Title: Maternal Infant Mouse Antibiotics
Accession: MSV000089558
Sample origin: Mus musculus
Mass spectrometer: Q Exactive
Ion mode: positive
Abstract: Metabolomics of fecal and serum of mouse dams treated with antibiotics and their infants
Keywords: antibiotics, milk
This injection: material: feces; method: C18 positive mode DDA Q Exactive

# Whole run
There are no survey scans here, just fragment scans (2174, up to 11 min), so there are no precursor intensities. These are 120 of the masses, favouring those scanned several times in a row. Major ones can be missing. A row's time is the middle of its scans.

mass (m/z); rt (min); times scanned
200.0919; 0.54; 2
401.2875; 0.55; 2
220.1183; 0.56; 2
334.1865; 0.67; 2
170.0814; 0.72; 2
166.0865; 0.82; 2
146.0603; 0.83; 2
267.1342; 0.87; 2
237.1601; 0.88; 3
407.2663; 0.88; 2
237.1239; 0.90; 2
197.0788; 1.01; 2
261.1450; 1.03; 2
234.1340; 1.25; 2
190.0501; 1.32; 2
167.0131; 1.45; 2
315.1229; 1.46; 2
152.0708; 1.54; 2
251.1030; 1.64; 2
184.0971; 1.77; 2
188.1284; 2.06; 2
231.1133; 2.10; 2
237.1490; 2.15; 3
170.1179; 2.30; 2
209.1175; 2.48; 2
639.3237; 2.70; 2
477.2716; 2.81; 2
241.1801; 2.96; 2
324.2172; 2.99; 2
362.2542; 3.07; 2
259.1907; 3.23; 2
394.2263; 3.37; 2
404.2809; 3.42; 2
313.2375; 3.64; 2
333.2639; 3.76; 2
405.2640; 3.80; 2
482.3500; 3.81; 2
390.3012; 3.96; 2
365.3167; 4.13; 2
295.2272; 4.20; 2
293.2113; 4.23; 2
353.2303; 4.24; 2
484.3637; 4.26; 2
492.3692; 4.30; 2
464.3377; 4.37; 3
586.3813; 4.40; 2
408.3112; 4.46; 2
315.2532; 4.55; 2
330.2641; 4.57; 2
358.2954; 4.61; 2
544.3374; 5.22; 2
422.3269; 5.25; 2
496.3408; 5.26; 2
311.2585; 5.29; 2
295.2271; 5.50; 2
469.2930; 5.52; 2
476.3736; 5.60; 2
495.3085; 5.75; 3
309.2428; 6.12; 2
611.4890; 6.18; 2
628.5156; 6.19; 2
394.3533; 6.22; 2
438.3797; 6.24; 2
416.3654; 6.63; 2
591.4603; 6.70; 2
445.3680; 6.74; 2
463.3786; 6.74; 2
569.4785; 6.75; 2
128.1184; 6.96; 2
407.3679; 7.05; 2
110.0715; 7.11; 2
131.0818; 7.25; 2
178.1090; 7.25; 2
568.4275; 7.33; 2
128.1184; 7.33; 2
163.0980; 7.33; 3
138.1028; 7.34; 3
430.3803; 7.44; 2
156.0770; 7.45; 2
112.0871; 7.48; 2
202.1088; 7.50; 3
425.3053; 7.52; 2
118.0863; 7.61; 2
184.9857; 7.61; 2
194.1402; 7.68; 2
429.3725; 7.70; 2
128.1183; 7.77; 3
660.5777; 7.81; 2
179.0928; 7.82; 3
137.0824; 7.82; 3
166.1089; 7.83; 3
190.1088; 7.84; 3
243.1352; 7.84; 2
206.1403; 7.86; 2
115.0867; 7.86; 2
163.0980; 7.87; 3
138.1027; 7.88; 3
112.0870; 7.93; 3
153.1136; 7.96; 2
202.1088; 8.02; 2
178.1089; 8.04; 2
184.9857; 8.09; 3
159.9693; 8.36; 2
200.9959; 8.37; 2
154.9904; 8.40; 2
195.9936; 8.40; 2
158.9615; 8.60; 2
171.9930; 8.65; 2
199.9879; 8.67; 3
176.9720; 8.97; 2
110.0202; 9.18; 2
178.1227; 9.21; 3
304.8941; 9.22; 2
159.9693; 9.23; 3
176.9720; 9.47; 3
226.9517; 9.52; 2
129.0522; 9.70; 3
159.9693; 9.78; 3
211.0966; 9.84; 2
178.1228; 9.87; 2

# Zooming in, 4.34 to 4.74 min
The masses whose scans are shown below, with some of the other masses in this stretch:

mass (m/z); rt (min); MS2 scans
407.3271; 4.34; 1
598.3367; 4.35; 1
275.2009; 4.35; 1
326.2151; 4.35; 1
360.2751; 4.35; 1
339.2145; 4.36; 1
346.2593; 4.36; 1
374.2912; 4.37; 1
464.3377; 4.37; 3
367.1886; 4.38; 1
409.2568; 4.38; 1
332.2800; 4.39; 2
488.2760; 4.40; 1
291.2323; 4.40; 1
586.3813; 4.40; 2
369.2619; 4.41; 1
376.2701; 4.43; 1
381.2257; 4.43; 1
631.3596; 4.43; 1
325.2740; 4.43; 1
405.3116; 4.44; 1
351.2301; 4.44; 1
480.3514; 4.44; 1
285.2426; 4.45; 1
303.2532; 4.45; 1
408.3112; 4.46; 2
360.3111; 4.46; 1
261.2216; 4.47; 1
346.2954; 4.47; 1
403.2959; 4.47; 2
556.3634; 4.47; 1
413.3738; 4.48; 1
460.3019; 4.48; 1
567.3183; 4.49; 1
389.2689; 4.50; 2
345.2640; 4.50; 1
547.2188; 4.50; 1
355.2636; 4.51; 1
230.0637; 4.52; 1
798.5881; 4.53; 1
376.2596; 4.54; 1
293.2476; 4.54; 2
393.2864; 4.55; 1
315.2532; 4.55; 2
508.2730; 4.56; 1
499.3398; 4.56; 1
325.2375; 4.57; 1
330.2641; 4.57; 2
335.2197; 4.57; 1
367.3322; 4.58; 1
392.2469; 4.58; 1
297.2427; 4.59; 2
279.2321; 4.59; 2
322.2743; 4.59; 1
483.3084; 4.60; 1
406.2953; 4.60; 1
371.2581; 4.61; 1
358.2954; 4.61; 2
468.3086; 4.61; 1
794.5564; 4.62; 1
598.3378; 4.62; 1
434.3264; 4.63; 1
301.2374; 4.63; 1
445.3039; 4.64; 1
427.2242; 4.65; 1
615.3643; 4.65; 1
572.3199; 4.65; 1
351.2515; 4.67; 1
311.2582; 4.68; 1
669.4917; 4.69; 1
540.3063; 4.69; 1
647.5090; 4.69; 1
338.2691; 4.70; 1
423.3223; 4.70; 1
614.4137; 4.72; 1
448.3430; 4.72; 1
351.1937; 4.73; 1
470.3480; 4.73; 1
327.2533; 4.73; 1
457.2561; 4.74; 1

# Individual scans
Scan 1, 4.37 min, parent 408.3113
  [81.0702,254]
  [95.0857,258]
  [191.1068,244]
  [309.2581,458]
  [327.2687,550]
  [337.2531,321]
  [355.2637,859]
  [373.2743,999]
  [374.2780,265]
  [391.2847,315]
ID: Composition C24H42NO4+; not identified further. Class: Steroids and steroid derivatives.
Annotated peaks:
- 391.2847 C24H39O4+ (loss of NH3)
- 373.2743 C24H37O3+ (loss of H2O + NH3)
- 355.2637 C24H35O2+ (loss of 2 H2O + NH3)
- 337.2531 C24H33O+
- 327.2687 C23H35O+
- 309.2581 C23H33+
- 191.1068 C12H15O2+
- 95.0857 C7H11+
- 81.0702 C6H9+

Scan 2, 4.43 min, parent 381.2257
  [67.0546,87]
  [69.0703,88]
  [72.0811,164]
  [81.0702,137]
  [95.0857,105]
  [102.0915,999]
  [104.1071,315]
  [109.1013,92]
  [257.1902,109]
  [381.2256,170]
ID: Composition C19H34NaO6+; not identified further. Another ion of the same compound would help confirm this. Some main peaks are unassigned, so the spectrum may be mixed.

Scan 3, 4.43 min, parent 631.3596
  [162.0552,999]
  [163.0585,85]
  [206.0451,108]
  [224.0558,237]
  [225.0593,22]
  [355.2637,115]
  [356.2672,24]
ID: Likely formula C34H47NO9 ([M+NH4]+, ion C34H51N2O9+). Class: Steroids and steroid derivatives.
Annotated peaks:
- 355.2637 C24H35O2+
- 224.0558 C10H10NO5+
- 206.0451 C10H8NO4+
- 162.0552 C9H8NO2+

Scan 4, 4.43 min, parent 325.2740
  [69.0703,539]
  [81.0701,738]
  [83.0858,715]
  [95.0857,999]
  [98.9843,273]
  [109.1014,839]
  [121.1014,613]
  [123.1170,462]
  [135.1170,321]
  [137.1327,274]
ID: Composition C20H37O3+; not identified further.
Annotated peaks:
- 137.1327 C10H17+ (loss of C10H20O3)
- 123.1170 C9H15+
- 109.1014 C8H13+
- 95.0857 C7H11+
- 83.0858 C6H11+
- 81.0701 C6H9+
- 69.0703 C5H9+

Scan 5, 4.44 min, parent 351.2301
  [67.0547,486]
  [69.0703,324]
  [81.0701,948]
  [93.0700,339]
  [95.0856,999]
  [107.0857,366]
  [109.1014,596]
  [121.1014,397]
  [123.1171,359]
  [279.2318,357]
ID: Low-mass fragments fit 123.1171 C9H15+, 109.1014 C8H13+, 107.0857 C8H11+, 95.0856 C7H11+, 93.0700 C7H9+, 81.0701 C6H9+, 69.0703 C5H9+, 67.0547 C5H7+. Formula candidates: C17H36O5P+ 0.10.

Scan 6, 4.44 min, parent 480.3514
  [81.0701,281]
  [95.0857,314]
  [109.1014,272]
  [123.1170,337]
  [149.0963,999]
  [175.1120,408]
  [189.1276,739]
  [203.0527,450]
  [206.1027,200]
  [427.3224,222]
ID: Formula candidates: C28H50NO3S+ 0.73. Top candidate: [M+H]+ of C28H49NO3S. Assuming C28H50NO3S+: assigned ions: 203.0527 C12H11OS+, 189.1276 C13H17O+, 175.1120 C12H15O+, 149.0963 C10H13O+, 123.1170 C9H15+, 109.1014 C8H13+, 95.0857 C7H11+, 81.0701 C6H9+.

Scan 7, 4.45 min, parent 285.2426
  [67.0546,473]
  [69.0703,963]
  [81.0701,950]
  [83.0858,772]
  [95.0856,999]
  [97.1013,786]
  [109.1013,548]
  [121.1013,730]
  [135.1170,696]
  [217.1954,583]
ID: Composition C17H33O3+; not identified further. Class: Fatty Acyls.
Annotated peaks:
- 217.1954 C16H25+
- 109.1013 C8H13+ (loss of C9H20O3)
- 97.1013 C7H13+ (loss of C10H20O3)
- 95.0856 C7H11+ (loss of C10H22O3)
- 83.0858 C6H11+
- 81.0701 C6H9+
- 69.0703 C5H9+
- 67.0546 C5H7+

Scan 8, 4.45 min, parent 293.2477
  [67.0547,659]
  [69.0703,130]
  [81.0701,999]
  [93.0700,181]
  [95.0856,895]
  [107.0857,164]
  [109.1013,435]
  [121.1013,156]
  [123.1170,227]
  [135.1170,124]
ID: Composition C19H33O2+; not identified further. Class: Fatty Acyls.
Annotated peaks:
- 123.1170 C9H15+ (loss of C10H18O2)
- 109.1013 C8H13+ (loss of C11H20O2)
- 107.0857 C8H11+ (loss of C11H22O2)
- 95.0856 C7H11+ (loss of C12H22O2)
- 93.0700 C7H9+
- 81.0701 C6H9+
- 69.0703 C5H9+
- 67.0547 C5H7+

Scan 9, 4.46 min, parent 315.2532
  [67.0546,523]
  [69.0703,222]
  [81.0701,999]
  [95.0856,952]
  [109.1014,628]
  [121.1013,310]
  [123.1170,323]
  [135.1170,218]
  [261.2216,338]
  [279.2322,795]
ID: Likely formula C18H34O4 ([M+H]+, ion C18H35O4+).
Annotated peaks:
- 279.2322 C18H31O2+ (loss of 2 H2O)
- 261.2216 C18H29O+ (loss of 3 H2O)
- 123.1170 C9H15+ (loss of C9H20O4)
- 109.1014 C8H13+
- 95.0856 C7H11+
- 81.0701 C6H9+
- 69.0703 C5H9+
- 67.0546 C5H7+
Candidates for C18H34O4 [M+H]+, with the chance of each:
- 18-hydroxy-(9,10)-epoxy-octadecanoate, O=C(O)CCCCCCCC1OC1CCCCCCCCO 0.10
- none of these 0.90

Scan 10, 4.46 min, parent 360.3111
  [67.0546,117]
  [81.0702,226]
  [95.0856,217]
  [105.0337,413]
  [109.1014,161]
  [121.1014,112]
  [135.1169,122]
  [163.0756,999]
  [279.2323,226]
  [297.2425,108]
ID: Ion formula probably C20H42NO4+.
Annotated peaks:
- 297.2425 C18H33O3+
- 279.2323 C18H31O2+
- 109.1014 C8H13+
- 105.0337 C7H5O+
- 95.0856 C7H11+
- 81.0702 C6H9+
- 67.0546 C5H7+

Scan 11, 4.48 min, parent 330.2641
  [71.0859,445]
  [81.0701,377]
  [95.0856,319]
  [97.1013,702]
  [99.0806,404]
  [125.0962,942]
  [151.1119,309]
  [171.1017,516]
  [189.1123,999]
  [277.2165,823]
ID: Likely formula C18H32O4 ([M+NH4]+, ion C18H36NO4+). Class: Fatty Acyls.
Annotated peaks:
- 277.2165 C18H29O2+ (loss of 2 H2O + NH3)
- 189.1123 C9H17O4+ (loss of C9H19N)
- 171.1017 C9H15O3+ (loss of C9H21NO)
- 151.1119 C10H15O+
- 125.0962 C8H13O+
- 99.0806 C6H11O+
- 97.1013 C7H13+
- 95.0856 C7H11+
- 81.0701 C6H9+
- 71.0859 C5H11+

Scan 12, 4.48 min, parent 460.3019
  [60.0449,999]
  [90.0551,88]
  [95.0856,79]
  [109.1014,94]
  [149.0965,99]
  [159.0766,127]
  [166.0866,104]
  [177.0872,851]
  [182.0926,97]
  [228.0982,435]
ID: Ion formula probably C22H42N3O7+.
Annotated peaks:
- 228.0982 C9H14N3O4+
- 182.0926 C8H12N3O2+
- 177.0872 C6H13N2O4+
- 166.0866 C9H12NO2+
- 159.0766 C6H11N2O3+
- 149.0965 C10H13O+
- 109.1014 C8H13+
- 95.0856 C7H11+
- 90.0551 C3H8NO2+
- 60.0449 C2H6NO+

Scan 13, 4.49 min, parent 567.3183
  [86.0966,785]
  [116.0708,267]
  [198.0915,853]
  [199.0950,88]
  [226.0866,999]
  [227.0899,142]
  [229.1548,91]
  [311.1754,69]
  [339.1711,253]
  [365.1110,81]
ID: Low-mass fragments fit 116.0708 C5H10NO2+, 86.0966 C5H12N+. Formula candidates: C31H43N4O6+ 0.20.

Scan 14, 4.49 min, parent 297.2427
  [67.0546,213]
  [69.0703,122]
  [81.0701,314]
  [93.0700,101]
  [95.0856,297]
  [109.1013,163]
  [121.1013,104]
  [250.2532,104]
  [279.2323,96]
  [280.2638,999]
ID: Composition C18H33O3+; not identified further.
Annotated peaks:
- 279.2323 C18H31O2+ (loss of H2O)
- 109.1013 C8H13+ (loss of C10H20O3)
- 95.0856 C7H11+
- 93.0700 C7H9+
- 81.0701 C6H9+
- 69.0703 C5H9+
- 67.0546 C5H7+

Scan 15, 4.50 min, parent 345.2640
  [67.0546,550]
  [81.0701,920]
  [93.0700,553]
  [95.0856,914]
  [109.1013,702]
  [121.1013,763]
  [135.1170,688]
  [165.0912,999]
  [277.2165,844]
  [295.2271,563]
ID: Likely formula C19H36O5 ([M+H]+, ion C19H37O5+). Class: Fatty Acyls.
Annotated peaks:
- 295.2271 C18H31O3+
- 277.2165 C18H29O2+
- 165.0912 C10H13O2+
- 109.1013 C8H13+
- 95.0856 C7H11+
- 93.0700 C7H9+
- 81.0701 C6H9+
- 67.0546 C5H7+

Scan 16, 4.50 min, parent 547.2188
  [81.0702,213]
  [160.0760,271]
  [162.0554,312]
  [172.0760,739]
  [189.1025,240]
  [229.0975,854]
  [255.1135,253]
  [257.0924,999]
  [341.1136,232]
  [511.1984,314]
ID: Precursor loses 2 H2O to 511.1984. Low-mass fragments fit 81.0702 C6H9+. Formula candidates: C29H31N4O7+ 0.30.

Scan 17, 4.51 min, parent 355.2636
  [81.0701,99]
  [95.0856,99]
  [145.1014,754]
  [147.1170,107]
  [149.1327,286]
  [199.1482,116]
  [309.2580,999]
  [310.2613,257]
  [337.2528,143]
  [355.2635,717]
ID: Composition C24H35O2+; not identified further. Class: Steroids and steroid derivatives.
Annotated peaks:
- 355.2635 C24H35O2+ precursor
- 337.2528 C24H33O+ (loss of H2O)
- 309.2580 C23H33+ (loss of CH2O2)
- 199.1482 C15H19+ (loss of C9H16O2)
- 149.1327 C11H17+
- 147.1170 C11H15+
- 145.1014 C11H13+
- 95.0856 C7H11+
- 81.0701 C6H9+

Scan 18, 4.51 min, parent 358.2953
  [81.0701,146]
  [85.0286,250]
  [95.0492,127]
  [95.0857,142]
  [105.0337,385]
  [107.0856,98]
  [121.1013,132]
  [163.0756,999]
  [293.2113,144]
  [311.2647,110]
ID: Ion formula probably C20H40NO4+. A better scan would help confirm this.
Annotated peaks:
- 163.0756 C10H11O2+
- 107.0856 C8H11+
- 105.0337 C7H5O+
- 95.0857 C7H11+
- 95.0492 C6H7O+
- 85.0286 C4H5O2+
- 81.0701 C6H9+

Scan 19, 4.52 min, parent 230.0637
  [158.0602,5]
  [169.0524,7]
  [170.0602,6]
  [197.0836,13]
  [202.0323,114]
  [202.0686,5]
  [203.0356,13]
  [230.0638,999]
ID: Likely formula C13H11NOS ([M+H]+, ion C13H12NOS+).
Annotated peaks:
- 230.0638 C13H12NOS+ precursor
- 202.0686 C12H12NS+ (loss of CO)
- 202.0323 C11H8NOS+ (loss of C2H4)
- 197.0836 C13H11NO+•
- 170.0602 C11H8NO+ (loss of C2H4S)
- 158.0602 C10H8NO+ (loss of C3H4S)
Candidates for C13H11NOS [M+H]+, with the chance of each:
- CCN1C(=O)c2cccc3c(S)ccc1c23 (in silico) 0.13
- none of these 0.87

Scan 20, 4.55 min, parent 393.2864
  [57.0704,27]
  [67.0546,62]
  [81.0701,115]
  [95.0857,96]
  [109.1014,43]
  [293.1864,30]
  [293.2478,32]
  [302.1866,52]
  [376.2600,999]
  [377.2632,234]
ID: Ion formula probably C21H37N4O3+.
Annotated peaks:
- 376.2600 C21H34N3O3+ (loss of NH3)
- 109.1014 C8H13+
- 95.0857 C7H11+
- 81.0701 C6H9+
- 67.0546 C5H7+
Candidates for C21H33N3O3 [M+NH4]+, with the chance of each:
- CC(C)(C)C(=O)Nc1cc(NC(=O)C(C)(C)C)cc(NC(=O)C(C)(C)C)c1 0.16
- none of these 0.84

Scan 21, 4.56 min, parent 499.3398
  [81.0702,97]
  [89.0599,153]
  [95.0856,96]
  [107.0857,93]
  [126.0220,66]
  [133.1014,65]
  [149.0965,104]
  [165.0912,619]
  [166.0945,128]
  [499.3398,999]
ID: Likely formula C29H48O5 ([M+Na]+, ion C29H48NaO5+).
Annotated peaks:
- 499.3398 C29H48NaO5+ precursor
- 165.0912 C10H13O2+
- 149.0965 C10H13O+
- 107.0857 C8H11+
- 95.0856 C7H11+
- 81.0702 C6H9+
Candidates for C29H48O5 [M+Na]+, with the chance of each:
- CC1=C(C)C(=O)C(CCC(C)(O)CCCC(C)CCCC(C)CCCC(C)C(=O)O)=C(C)C1=O 0.17
- Cc1c(C)c2c(c(C)c1O)CCC(C)(CCCC(C)CCCC(C)(O)CCCC(C)C(=O)O)O2 (in silico) 0.09
- none of these 0.74

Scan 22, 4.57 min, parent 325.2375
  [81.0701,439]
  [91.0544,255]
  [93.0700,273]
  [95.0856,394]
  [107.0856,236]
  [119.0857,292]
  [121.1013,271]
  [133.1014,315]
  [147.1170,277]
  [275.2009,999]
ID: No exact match. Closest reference: FA 18:2;O3 ([M+H-H2O]+ 311.2217), shifted by +14.0157 (+CH2). Ion formula C19H33O4+. Suggests one more CH2 (methylated form or homolog). Treat the relationship as a lead only.
Annotated peaks:
- 275.2009 C18H27O2+
- 147.1170 C11H15+ (loss of C8H18O4)
- 119.0857 C9H11+
- 107.0856 C8H11+
- 95.0856 C7H11+
- 93.0700 C7H9+
- 91.0544 C7H7+
- 81.0701 C6H9+

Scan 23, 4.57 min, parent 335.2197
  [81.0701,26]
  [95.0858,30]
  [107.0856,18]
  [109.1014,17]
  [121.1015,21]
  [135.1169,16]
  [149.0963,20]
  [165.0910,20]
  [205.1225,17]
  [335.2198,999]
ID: Appears at about the same time as scan 11, and the two masses fit one molecule, C18H32O4, as [M+NH4]+ there and [M+Na]+ here. That would make the ion C18H32NaO4+.
Annotated peaks:
- 335.2198 C18H32NaO4+ precursor
- 165.0910 C10H13O2+
- 149.0963 C10H13O+
- 109.1014 C8H13+
- 107.0856 C8H11+
- 95.0858 C7H11+
- 81.0701 C6H9+

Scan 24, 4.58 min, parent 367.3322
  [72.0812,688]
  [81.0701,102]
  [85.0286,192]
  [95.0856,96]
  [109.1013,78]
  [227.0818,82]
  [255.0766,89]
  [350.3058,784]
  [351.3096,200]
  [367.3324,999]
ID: Tentatively the lipid FA 18:2;O amide of putrescine (C22H42N2O2, [M+H]+).
Annotated peaks:
- 367.3324 C22H43N2O2+ precursor
- 350.3058 C22H40NO2+ (loss of NH3)
- 109.1013 C8H13+
- 95.0856 C7H11+
- 85.0286 C4H5O2+
- 81.0701 C6H9+
- 72.0812 C4H10N+

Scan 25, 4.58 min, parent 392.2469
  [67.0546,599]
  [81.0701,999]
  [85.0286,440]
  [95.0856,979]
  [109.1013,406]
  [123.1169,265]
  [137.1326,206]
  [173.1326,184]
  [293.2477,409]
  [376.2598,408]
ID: Likely formula C19H34O5S ([M+NH4]+, ion C19H38NO5S+).
Annotated peaks:
- 293.2477 C19H33O2+
- 173.1326 C13H17+
- 137.1326 C10H17+
- 123.1169 C9H15+
- 109.1013 C8H13+
- 95.0856 C7H11+
- 85.0286 C4H5O2+
- 81.0701 C6H9+
- 67.0546 C5H7+

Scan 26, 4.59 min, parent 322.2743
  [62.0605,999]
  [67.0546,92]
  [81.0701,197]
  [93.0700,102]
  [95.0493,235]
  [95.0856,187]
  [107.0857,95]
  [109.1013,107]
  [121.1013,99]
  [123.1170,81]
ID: Tentatively the lipid NAE 18:3 (C20H35NO2, [M+H]+).
Annotated peaks:
- 123.1170 C9H15+ (loss of C11H21NO2)
- 109.1013 C8H13+
- 107.0857 C8H11+
- 95.0856 C7H11+
- 95.0493 C6H7O+
- 93.0700 C7H9+
- 81.0701 C6H9+
- 67.0546 C5H7+
- 62.0605 C2H8NO+

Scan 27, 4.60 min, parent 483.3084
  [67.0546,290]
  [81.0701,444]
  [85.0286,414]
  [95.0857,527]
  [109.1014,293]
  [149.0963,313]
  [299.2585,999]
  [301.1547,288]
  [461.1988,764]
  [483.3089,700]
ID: Likely formula C28H44O5 ([M+Na]+, ion C28H44NaO5+). A better scan would help confirm this.
Annotated peaks:
- 483.3089 C28H44NaO5+ precursor
- 299.2585 C18H35O3+ (loss of C10H9NaO2)
- 149.0963 C10H13O+
- 109.1014 C8H13+
- 95.0857 C7H11+
- 85.0286 C4H5O2+
- 81.0701 C6H9+
- 67.0546 C5H7+

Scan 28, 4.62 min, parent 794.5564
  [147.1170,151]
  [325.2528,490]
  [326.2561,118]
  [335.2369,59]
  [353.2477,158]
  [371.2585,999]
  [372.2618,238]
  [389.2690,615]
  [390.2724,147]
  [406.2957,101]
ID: Ion formula probably C48H76NO8+. Another ion of the same compound would help confirm this.
Annotated peaks:
- 406.2957 C24H40NO4+
- 389.2690 C24H37O4+
- 371.2585 C24H35O3+
- 353.2477 C24H33O2+
- 335.2369 C24H31O+
- 325.2528 C23H33O+
- 147.1170 C11H15+

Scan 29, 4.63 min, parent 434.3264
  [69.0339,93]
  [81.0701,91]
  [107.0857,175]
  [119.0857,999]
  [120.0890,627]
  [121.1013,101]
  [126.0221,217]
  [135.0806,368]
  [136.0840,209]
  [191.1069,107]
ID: Ion formula probably C26H44NO4+.
Annotated peaks:
- 191.1069 C12H15O2+
- 135.0806 C9H11O+
- 119.0857 C9H11+
- 107.0857 C8H11+
- 81.0701 C6H9+
- 69.0339 C4H5O+

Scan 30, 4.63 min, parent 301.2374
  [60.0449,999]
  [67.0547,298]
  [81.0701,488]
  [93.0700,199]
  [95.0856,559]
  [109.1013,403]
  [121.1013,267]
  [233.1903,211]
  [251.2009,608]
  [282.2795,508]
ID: Likely formula C17H32O4 ([M+H]+, ion C17H33O4+). Class: Fatty Acyls.
Annotated peaks:
- 251.2009 C16H27O2+
- 233.1903 C16H25O+
- 109.1013 C8H13+ (loss of C9H20O4)
- 95.0856 C7H11+
- 93.0700 C7H9+
- 81.0701 C6H9+
- 67.0547 C5H7+
Candidates for C17H32O4 [M+H]+, with the chance of each:
- methyl 16-hydroxy-9-oxohexadecanoate, COC(=O)CCCCCCCC(=O)CCCCCCCO 0.16
- none of these 0.84

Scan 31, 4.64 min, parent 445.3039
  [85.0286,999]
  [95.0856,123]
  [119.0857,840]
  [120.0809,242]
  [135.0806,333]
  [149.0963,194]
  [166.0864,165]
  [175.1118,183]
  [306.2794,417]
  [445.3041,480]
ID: Composition C24H42N2NaO4+; not identified further. Another ion of the same compound would help confirm this.
Annotated peaks:
- 445.3041 C24H42N2NaO4+ precursor
- 306.2794 C20H36NO+ (loss of C4H6NNaO3)
- 175.1118 C12H15O+
- 166.0864 C9H12NO2+
- 149.0963 C10H13O+
- 135.0806 C9H11O+
- 120.0809 C8H10N+
- 119.0857 C9H11+
- 95.0856 C7H11+
- 85.0286 C4H5O2+

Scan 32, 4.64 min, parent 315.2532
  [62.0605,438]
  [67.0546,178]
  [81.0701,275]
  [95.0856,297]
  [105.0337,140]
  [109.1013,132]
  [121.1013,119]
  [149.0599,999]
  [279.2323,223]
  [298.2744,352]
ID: Likely formula C18H34O4 ([M+H]+, ion C18H35O4+).

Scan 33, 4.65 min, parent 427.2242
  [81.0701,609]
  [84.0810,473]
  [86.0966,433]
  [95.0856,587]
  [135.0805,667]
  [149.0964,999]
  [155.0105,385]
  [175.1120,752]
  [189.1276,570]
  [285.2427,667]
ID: Low-mass fragments fit 149.0964 C10H13O+, 135.0805 C9H11O+, 95.0856 C7H11+, 86.0966 C5H12N+, 84.0810 C5H10N+, 81.0701 C6H9+. Formula candidates: C19H36N2NaO5S+ 0.11.

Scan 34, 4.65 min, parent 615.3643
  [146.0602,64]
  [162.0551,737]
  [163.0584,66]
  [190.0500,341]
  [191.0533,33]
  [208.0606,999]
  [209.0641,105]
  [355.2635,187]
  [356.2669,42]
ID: Ion formula probably C34H51N2O8+. Class: Steroids and steroid derivatives.
Annotated peaks:
- 355.2635 C24H35O2+
- 208.0606 C10H10NO4+
- 190.0500 C10H8NO3+
- 162.0551 C9H8NO2+
- 146.0602 C9H8NO+

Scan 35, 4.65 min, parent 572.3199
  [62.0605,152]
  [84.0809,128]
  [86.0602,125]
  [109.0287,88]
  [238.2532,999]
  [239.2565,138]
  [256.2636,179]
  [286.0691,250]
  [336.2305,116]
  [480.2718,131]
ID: Low-mass fragments fit 109.0287 C6H5O2+, 86.0602 C4H8NO+, 84.0809 C5H10N+, 62.0605 C2H8NO+. Formula candidates: C25H51NO11P+ 0.36; C30H47NNaO8+ 0.09.

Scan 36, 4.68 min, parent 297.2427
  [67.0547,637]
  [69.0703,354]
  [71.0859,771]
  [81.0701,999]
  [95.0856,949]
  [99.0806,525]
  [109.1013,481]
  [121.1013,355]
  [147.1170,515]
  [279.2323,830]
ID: Composition C18H33O3+; not identified further.
Annotated peaks:
- 279.2323 C18H31O2+ (loss of H2O)
- 147.1170 C11H15+
- 109.1013 C8H13+ (loss of C10H20O3)
- 99.0806 C6H11O+ (loss of C12H22O2)
- 95.0856 C7H11+
- 81.0701 C6H9+
- 71.0859 C5H11+
- 69.0703 C5H9+
- 67.0547 C5H7+

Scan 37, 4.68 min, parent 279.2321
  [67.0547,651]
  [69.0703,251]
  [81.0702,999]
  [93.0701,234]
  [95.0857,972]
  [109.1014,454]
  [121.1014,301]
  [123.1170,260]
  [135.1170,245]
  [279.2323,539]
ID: Composition C18H31O2+; not identified further. Class: Fatty Acyls.
Annotated peaks:
- 279.2323 C18H31O2+ precursor
- 123.1170 C9H15+ (loss of C9H16O2)
- 109.1014 C8H13+ (loss of C10H18O2)
- 95.0857 C7H11+ (loss of C11H20O2)
- 93.0701 C7H9+ (loss of C11H22O2)
- 81.0702 C6H9+ (loss of C12H22O2)
- 69.0703 C5H9+
- 67.0547 C5H7+

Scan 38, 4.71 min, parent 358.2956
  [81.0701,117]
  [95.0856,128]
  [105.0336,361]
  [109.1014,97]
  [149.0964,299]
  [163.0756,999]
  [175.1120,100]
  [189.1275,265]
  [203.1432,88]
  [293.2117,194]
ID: Ion formula probably C20H40NO4+.
Annotated peaks:
- 189.1275 C13H17O+
- 175.1120 C12H15O+
- 163.0756 C10H11O2+
- 149.0964 C10H13O+
- 109.1014 C8H13+
- 105.0336 C7H5O+
- 95.0856 C7H11+
- 81.0701 C6H9+

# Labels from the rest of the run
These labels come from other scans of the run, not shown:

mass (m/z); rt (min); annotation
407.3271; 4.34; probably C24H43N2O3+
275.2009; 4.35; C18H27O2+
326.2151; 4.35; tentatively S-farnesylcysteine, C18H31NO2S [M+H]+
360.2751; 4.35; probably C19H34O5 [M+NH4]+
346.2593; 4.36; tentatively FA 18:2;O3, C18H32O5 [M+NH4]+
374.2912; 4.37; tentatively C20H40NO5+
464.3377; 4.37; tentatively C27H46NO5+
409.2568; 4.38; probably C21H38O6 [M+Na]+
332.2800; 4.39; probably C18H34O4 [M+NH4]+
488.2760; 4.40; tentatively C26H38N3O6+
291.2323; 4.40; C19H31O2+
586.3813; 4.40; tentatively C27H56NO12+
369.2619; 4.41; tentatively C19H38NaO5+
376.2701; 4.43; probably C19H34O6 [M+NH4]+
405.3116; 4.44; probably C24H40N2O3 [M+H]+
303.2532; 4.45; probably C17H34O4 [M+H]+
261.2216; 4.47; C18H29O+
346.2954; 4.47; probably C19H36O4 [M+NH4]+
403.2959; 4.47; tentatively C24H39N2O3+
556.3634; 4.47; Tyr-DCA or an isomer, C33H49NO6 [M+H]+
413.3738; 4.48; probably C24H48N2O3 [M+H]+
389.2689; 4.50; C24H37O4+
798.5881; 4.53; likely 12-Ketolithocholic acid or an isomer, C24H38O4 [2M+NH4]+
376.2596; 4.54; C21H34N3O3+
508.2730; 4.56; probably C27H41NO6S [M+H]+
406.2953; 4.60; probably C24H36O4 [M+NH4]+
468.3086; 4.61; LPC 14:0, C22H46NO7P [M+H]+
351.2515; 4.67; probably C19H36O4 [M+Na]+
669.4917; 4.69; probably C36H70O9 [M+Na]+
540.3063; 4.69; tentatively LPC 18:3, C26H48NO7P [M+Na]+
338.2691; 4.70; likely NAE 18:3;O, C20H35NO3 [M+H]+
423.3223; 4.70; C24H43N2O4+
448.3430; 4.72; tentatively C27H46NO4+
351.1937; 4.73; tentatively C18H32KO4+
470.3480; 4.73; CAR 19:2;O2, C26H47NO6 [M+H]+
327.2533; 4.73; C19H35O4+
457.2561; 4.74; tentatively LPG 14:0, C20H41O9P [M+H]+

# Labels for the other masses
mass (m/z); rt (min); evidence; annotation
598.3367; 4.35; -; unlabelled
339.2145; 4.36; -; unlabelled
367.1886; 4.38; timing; probably [M+K]+ of the molecule that gives 346.2593 (tentatively FA 18:2;O3)
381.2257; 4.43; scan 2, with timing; probably [M+Na]+ of the molecule that gives 376.2701 (C19H34O6)
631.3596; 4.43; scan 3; probably C34H47NO9 [M+NH4]+
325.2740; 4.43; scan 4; C20H37O3+
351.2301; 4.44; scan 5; unlabelled
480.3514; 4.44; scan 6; unlabelled
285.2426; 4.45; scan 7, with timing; probably [M+H-H2O]+ of the molecule that gives 303.2532 (C17H34O4)
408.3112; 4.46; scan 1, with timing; probably [M+NH4]+ of the molecule that gives 798.5881 (likely 12-Ketolithocholic acid or an isomer)
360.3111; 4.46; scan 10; tentatively C20H42NO4+
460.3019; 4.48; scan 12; tentatively C22H42N3O7+
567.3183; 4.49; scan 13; unlabelled
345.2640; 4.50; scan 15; probably C19H36O5 [M+H]+
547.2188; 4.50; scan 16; unlabelled
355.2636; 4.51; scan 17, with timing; probably [M+H-2H2O]+ of the molecule that gives 798.5881 (likely 12-Ketolithocholic acid or an isomer)
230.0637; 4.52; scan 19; probably C13H11NOS [M+H]+
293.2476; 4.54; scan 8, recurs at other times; C19H33O2+ (perhaps background, or a peak's tail)
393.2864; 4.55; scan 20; tentatively C21H37N4O3+
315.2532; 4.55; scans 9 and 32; probably C18H34O4 [M+H]+
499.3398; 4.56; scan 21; probably C29H48O5 [M+Na]+
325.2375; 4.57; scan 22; C19H33O4+
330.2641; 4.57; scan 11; probably C18H32O4 [M+NH4]+
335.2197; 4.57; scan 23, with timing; probably [M+Na]+ of the molecule that gives 330.2641 (C18H32O4)
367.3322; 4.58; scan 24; tentatively FA 18:2;O amide of putrescine, C22H42N2O2 [M+H]+
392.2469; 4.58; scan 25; probably C19H34O5S [M+NH4]+
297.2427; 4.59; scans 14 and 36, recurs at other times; C18H33O3+ (perhaps background, or a peak's tail)
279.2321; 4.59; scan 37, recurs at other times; C18H31O2+ (perhaps background, or a peak's tail)
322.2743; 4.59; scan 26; tentatively NAE 18:3, C20H35NO2 [M+H]+
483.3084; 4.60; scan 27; probably C28H44O5 [M+Na]+
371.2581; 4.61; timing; probably [M+H-H2O]+ of the molecule that gives 406.2953 (C24H36O4)
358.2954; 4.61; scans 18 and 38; tentatively C20H40NO4+
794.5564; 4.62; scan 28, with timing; probably [2M+NH4]+ of the molecule that gives 406.2953 (C24H36O4)
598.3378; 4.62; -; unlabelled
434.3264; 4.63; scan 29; tentatively C26H44NO4+
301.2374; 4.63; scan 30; probably C17H32O4 [M+H]+
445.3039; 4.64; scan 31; probably C24H42N2NaO4+
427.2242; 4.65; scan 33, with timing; probably [M+K]+ of the molecule that gives 406.2953 (C24H36O4)
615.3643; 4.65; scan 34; tentatively C34H51N2O8+
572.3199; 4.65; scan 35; unlabelled
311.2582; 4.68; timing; probably [M+H-H2O]+ of the molecule that gives 351.2515 (C19H36O4)
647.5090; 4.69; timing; probably [M+H]+ of the molecule that gives 669.4917 (C36H70O9)
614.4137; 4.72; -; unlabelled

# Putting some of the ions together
- At 4.36 min, 2 masses probably come from one molecule, tentatively FA 18:2;O3 (C18H32O5): 346.2593 [M+NH4]+ and 367.1886 [M+K]+.
- At 4.43 min, 2 masses probably come from one molecule, C19H34O6: 376.2701 [M+NH4]+ and 381.2257 [M+Na]+.
- At 4.45 min, 2 masses probably come from one molecule, C17H34O4: 303.2532 [M+H]+ and 285.2426 [M+H-H2O]+.
- At 4.53 min, 3 masses probably come from one molecule, likely 12-Ketolithocholic acid or an isomer (C24H38O4): 798.5881 [2M+NH4]+, 408.3112 [M+NH4]+ and 355.2636 [M+H-2H2O]+.
- At 4.57 min, 2 masses probably come from one molecule, C18H32O4: 330.2641 [M+NH4]+ and 335.2197 [M+Na]+.
- At 4.60 min, 4 masses probably come from one molecule, C24H36O4: 406.2953 [M+NH4]+, 427.2242 [M+K]+, 371.2581 [M+H-H2O]+ and 794.5564 [2M+NH4]+.
- At 4.67 min, 2 masses probably come from one molecule, C19H36O4: 351.2515 [M+Na]+ and 311.2582 [M+H-H2O]+.
- At 4.69 min, 2 masses probably come from one molecule, C36H70O9: 669.4917 [M+Na]+ and 647.5090 [M+H]+.